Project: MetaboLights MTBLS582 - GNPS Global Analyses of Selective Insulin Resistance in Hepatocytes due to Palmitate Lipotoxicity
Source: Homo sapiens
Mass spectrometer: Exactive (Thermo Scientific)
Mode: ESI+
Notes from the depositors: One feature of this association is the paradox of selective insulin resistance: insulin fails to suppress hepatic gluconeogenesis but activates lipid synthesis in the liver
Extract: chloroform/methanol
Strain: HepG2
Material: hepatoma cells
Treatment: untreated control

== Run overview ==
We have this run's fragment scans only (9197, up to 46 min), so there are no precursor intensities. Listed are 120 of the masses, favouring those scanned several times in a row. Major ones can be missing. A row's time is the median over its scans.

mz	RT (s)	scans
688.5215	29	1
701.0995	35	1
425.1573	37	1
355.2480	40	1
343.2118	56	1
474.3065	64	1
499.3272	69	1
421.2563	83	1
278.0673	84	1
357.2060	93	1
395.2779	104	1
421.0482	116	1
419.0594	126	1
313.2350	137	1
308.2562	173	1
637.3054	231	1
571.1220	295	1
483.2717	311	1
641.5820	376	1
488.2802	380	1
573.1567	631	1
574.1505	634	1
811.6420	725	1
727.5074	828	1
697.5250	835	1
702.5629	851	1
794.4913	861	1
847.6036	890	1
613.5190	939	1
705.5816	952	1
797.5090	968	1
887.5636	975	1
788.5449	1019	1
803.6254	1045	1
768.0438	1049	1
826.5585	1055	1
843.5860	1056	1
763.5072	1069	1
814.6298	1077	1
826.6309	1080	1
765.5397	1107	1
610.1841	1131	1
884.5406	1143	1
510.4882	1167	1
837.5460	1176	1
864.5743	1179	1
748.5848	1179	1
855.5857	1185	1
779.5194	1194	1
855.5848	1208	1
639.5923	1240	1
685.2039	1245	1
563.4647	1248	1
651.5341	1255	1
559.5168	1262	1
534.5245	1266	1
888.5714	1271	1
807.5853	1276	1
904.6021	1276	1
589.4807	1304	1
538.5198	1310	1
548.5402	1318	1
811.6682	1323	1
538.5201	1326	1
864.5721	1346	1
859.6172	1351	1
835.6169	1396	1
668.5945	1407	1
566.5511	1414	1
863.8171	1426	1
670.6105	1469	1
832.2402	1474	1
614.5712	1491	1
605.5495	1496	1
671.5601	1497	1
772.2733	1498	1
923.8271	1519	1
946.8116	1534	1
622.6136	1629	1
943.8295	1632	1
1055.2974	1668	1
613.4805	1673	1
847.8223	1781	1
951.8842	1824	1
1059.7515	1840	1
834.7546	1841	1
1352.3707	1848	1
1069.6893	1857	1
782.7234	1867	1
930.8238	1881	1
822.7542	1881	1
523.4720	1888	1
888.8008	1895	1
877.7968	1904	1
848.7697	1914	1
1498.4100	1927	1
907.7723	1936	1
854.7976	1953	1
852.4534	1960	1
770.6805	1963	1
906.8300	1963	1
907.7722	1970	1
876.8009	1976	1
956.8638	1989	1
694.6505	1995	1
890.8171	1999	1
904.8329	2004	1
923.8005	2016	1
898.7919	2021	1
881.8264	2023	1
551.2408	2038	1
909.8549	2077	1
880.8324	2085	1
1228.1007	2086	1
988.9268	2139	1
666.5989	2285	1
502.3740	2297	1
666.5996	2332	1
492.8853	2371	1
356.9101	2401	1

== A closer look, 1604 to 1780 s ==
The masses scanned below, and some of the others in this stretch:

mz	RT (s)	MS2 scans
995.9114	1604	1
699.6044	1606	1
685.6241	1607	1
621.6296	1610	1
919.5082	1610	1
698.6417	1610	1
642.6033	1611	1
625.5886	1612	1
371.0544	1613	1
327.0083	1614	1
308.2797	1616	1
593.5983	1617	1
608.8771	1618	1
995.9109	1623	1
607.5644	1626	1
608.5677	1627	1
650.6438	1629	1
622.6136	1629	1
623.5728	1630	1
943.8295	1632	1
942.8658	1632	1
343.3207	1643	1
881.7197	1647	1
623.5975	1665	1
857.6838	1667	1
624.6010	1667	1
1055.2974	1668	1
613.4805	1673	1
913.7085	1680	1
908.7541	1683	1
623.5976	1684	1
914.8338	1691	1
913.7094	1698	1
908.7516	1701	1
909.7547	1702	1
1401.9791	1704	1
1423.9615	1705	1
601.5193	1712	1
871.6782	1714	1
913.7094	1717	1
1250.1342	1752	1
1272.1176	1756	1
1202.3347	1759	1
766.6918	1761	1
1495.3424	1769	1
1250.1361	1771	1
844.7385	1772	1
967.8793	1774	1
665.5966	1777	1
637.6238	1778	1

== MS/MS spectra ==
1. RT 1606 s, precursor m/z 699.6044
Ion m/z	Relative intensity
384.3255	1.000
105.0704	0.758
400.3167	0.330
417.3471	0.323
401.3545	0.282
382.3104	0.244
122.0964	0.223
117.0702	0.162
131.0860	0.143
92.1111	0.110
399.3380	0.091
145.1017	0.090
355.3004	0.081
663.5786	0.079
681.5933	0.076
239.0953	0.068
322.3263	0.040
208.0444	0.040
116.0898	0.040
Ion formula probably C44H79N2O4+.
Assigned peaks:
- 681.5933: C44H77N2O3+
- 401.3545: C26H45N2O+
- 399.3380: C26H43N2O+
- 355.3004: C25H39O+
- 145.1017: C11H13+
- 131.0860: C10H11+
- 122.0964: C8H12N+
- 117.0702: C9H9+
- 105.0704: C8H9+
Possible structures for C44H78N2O4 [M+H]+ (probability):
- 15% CCCCCCC(O)CC=CCCCCCCCC(=O)NCc1cccc(CNC(=O)CCCCCCCCCCC(O)CCCCCC)c1 (in silico)
- 85% not listed

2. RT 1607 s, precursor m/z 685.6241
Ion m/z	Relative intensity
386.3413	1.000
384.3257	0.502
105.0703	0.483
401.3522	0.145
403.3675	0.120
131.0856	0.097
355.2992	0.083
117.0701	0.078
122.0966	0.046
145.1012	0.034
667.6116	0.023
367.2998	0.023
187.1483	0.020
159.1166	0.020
Ion formula probably C44H81N2O3+.

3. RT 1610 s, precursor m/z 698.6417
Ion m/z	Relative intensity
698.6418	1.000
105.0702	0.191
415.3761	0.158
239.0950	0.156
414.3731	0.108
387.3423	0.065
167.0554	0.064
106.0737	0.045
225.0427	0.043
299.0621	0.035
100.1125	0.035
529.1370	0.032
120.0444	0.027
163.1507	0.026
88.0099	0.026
Fragments with one fitting formula: 120.0444 C7H6NO+, 105.0702 C8H9+, 100.1125 C6H14N+.

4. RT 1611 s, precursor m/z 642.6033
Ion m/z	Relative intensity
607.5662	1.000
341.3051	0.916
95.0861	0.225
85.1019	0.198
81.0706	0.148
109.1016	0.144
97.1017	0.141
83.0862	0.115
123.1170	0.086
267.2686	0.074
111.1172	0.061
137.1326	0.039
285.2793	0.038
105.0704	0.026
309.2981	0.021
diacylglycerol; DG 18:0_18:0; C39H76O5; [M+NH4]+. Branching and the place of the chain on the backbone are not determined.
Assigned peaks:
- 267.2686: C18H35O+
- 123.1170: C9H15+
- 111.1172: C8H15+
- 109.1016: C8H13+
- 97.1017: C7H13+
- 95.0861: C7H11+
- 85.1019: C6H13+
- 83.0862: C6H11+
- 81.0706: C6H9+

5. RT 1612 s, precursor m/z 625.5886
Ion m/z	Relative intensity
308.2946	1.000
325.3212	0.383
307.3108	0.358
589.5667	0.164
The ion is C38H77N2O4+.

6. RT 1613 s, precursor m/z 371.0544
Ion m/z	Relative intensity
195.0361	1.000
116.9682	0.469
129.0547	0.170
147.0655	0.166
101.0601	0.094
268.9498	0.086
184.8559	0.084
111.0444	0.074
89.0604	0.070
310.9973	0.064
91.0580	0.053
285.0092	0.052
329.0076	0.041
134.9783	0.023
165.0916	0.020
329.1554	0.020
Reads as metal adduct ion.

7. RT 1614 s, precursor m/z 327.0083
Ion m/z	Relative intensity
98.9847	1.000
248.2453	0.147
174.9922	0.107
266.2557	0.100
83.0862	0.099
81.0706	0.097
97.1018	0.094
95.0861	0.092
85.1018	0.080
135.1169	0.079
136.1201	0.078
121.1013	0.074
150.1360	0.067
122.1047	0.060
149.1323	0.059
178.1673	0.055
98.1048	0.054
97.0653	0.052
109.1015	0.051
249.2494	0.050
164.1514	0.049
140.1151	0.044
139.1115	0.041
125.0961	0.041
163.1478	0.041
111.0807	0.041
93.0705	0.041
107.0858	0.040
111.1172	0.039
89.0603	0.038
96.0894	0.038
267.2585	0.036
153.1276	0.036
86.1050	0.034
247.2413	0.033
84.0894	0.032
Ion formula probably C9H19Cl3O4P+.

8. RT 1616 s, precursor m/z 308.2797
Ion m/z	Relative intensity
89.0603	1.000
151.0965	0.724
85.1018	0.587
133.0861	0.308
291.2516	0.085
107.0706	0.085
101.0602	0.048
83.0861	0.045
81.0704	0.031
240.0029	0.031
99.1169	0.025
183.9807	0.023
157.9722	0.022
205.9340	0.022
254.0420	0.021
[M+NH4]+ of C16H34O4; a weak lead is 2-[2-(2-decoxyethoxy)ethoxy]ethanol, CCCCCCCCCCOCCOCCOCCO or something close to it. Class: Organooxygen compounds.
Assigned peaks:
- 151.0965: C6H15O4+
- 107.0706: C4H11O3+
- 101.0602: C5H9O2+
- 85.1018: C6H13+
- 83.0861: C6H11+
Possible structures for C16H34O4 [M+NH4]+ (probability):
- 34% 2-[2-(2-decoxyethoxy)ethoxy]ethanol, CCCCCCCCCCOCCOCCOCCO
- 11% 2-[2-[2-(8-methylnonoxy)ethoxy]ethoxy]ethanol, CC(C)CCCCCCCOCCOCCOCCO
- 55% not listed

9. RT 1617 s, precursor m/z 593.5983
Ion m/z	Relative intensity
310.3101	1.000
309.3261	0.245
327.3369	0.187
The ion is C38H77N2O2+.

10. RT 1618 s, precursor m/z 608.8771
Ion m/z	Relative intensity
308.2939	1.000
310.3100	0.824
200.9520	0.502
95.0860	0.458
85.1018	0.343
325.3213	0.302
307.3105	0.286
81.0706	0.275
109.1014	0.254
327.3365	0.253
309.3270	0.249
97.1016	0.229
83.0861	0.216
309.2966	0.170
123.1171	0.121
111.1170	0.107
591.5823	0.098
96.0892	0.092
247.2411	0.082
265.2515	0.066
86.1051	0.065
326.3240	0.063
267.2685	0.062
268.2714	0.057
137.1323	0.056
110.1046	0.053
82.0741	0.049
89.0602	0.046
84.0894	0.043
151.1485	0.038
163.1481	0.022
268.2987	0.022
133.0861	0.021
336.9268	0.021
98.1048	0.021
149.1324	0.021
Fragments with one fitting formula: 123.1171 C9H15+, 111.1170 C8H15+, 109.1014 C8H13+, 97.1016 C7H13+, 95.0860 C7H11+, 85.1018 C6H13+, 83.0861 C6H11+, 81.0706 C6H9+.

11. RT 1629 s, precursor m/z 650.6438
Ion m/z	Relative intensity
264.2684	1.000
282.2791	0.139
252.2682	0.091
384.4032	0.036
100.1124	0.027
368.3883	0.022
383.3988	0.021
Fragments are those of a ceramide. Mass fits Cer 18:1;O2/24:0, C42H83NO3, as [M+H]+.

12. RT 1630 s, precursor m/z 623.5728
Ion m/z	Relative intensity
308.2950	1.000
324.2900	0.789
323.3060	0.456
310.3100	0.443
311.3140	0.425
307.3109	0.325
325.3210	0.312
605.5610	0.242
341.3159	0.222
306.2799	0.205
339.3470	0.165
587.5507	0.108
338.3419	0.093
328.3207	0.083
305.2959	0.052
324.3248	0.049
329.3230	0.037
C38H75N2O4+; most likely C38H74N2O4 as [M+H]+. No structure assigned.
Assigned peaks:
- 338.3419: C22H44NO+
- 324.2900: C20H38NO2+
- 323.3060: C20H39N2O+
- 308.2950: C20H38NO+
- 307.3109: C20H39N2+
- 306.2799: C20H36NO+
- 305.2959: C20H37N2+
Possible structures for C38H74N2O4 [M+H]+ (probability):
- 10% CCCCCCC(O)CC=CCCCCCCCC(=O)NCCNC(=O)CCCCCCCCCCC(O)CCCCCC (in silico)
- 90% not listed

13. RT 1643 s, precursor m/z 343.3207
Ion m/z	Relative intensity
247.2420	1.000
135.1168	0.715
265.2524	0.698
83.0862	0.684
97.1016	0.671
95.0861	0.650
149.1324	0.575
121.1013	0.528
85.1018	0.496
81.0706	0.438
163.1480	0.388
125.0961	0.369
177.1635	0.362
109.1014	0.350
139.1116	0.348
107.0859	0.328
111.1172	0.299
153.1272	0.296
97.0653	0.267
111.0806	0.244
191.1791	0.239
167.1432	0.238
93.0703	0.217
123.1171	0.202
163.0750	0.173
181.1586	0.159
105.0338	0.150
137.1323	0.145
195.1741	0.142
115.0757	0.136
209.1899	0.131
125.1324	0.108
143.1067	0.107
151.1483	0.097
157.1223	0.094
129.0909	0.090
C21H43O3+; most likely C21H42O3 as [M+H]+. No structure assigned. Class: Fatty Acyls.
Assigned peaks:
- 247.2420: C18H31+
- 181.1586: C12H21O+
- 177.1635: C13H21+
- 167.1432: C11H19O+
- 163.1480: C12H19+
- 157.1223: C9H17O2+
- 153.1272: C10H17O+
- 151.1483: C11H19+
- 149.1324: C11H17+
- 143.1067: C8H15O2+
- 139.1116: C9H15O+
- 137.1323: C10H17+
- 135.1168: C10H15+
- 129.0909: C7H13O2+
- 125.1324: C9H17+
- 125.0961: C8H13O+
- 123.1171: C9H15+
- 121.1013: C9H13+
- 115.0757: C6H11O2+
- 111.1172: C8H15+
- 111.0806: C7H11O+
- 109.1014: C8H13+
- 107.0859: C8H11+
- 97.1016: C7H13+
- 97.0653: C6H9O+
- 95.0861: C7H11+
- 93.0703: C7H9+
- 85.1018: C6H13+
- 83.0862: C6H11+
- 81.0706: C6H9+

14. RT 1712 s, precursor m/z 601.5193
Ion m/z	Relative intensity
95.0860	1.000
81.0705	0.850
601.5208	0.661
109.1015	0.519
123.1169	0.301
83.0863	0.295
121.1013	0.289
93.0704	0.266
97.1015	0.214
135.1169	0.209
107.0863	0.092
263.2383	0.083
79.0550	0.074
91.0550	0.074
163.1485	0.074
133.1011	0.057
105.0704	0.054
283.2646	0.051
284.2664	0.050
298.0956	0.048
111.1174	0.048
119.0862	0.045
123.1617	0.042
C39H69O4+; most likely C39H70O5 as [M+H-H2O]+. No structure assigned. Class: Glycerolipids.
Assigned peaks:
- 601.5208: precursor
- 283.2646: C18H35O2+
- 263.2383: C18H31O+
- 163.1485: C12H19+
- 135.1169: C10H15+
- 133.1011: C10H13+
- 123.1169: C9H15+
- 121.1013: C9H13+
- 119.0862: C9H11+
- 111.1174: C8H15+
- 109.1015: C8H13+
- 107.0863: C8H11+
- 105.0704: C8H9+
- 97.1015: C7H13+
- 95.0860: C7H11+
- 93.0704: C7H9+
- 91.0550: C7H7+
- 83.0863: C6H11+
- 81.0705: C6H9+
- 79.0550: C6H7+

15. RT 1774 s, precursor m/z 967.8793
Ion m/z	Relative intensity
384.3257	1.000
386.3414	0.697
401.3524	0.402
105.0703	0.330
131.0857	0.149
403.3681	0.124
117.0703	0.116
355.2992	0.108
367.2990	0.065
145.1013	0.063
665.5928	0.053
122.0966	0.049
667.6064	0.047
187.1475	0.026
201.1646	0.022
Fragments with one fitting formula: 145.1013 C11H13+, 131.0857 C10H11+, 117.0703 C9H9+, 105.0703 C8H9+.

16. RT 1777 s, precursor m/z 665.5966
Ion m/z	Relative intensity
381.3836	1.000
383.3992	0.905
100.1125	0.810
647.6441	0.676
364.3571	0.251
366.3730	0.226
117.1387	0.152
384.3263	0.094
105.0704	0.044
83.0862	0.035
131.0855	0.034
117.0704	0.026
Fragments with one fitting formula: 117.1387 C6H17N2+, 100.1125 C6H14N+.

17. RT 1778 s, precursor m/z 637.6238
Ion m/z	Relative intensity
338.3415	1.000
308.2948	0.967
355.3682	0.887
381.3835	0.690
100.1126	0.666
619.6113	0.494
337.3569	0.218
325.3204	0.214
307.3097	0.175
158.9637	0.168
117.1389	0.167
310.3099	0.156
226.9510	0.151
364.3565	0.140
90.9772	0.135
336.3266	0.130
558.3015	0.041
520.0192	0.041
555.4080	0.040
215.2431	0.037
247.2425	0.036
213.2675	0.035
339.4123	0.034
Fragments with one fitting formula: 117.1389 C6H17N2+, 100.1126 C6H14N+.

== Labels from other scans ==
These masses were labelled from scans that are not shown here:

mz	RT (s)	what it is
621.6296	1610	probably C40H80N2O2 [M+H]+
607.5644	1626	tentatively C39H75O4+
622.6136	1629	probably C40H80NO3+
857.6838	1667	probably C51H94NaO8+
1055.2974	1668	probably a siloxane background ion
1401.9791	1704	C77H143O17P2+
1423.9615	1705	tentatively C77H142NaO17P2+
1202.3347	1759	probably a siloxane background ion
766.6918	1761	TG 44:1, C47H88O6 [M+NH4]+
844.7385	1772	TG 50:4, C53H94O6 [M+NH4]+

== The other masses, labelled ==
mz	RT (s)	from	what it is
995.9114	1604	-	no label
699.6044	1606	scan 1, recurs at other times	tentatively C44H79N2O4+ (perhaps background, or a peak's tail)
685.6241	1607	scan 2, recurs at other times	tentatively C44H81N2O3+ (perhaps background, or a peak's tail)
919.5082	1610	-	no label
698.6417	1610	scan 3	no label
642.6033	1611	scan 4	DG 18:0_18:0, C39H76O5 [M+NH4]+
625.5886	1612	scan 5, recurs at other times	probably C38H77N2O4+ (perhaps background, or a peak's tail)
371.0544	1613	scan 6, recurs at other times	probably a metal adduct ion (perhaps background, or a peak's tail)
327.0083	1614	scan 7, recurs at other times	tentatively C9H19Cl3O4P+ (perhaps background, or a peak's tail)
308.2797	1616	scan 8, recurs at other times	tentatively 2-[2-(2-decoxyethoxy)ethoxy]ethanol or an isomer, C16H34O4 [M+NH4]+, usually a lab contaminant (perhaps background, or a peak's tail)
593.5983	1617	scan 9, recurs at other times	probably C38H77N2O2+ (perhaps background, or a peak's tail)
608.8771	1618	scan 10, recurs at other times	no label (perhaps background, or a peak's tail)
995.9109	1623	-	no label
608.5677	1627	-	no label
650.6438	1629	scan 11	Cer 18:1;O2/24:0, C42H83NO3 [M+H]+
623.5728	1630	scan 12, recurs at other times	probably C38H74N2O4 [M+H]+ (perhaps background, or a peak's tail)
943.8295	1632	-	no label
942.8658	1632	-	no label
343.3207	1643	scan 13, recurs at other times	probably C21H42O3 [M+H]+ (perhaps background, or a peak's tail)
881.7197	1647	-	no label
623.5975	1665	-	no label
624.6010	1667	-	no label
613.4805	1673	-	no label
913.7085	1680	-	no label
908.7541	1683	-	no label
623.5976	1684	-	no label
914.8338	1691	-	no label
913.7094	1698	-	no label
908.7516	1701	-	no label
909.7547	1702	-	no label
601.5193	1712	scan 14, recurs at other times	probably C39H70O5 [M+H-H2O]+ (perhaps background, or a peak's tail)
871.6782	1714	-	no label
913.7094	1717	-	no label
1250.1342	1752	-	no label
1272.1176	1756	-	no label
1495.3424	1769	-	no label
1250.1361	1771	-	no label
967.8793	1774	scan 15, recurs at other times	no label (perhaps background, or a peak's tail)
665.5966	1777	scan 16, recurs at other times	no label (perhaps background, or a peak's tail)
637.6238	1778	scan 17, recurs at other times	no label (perhaps background, or a peak's tail)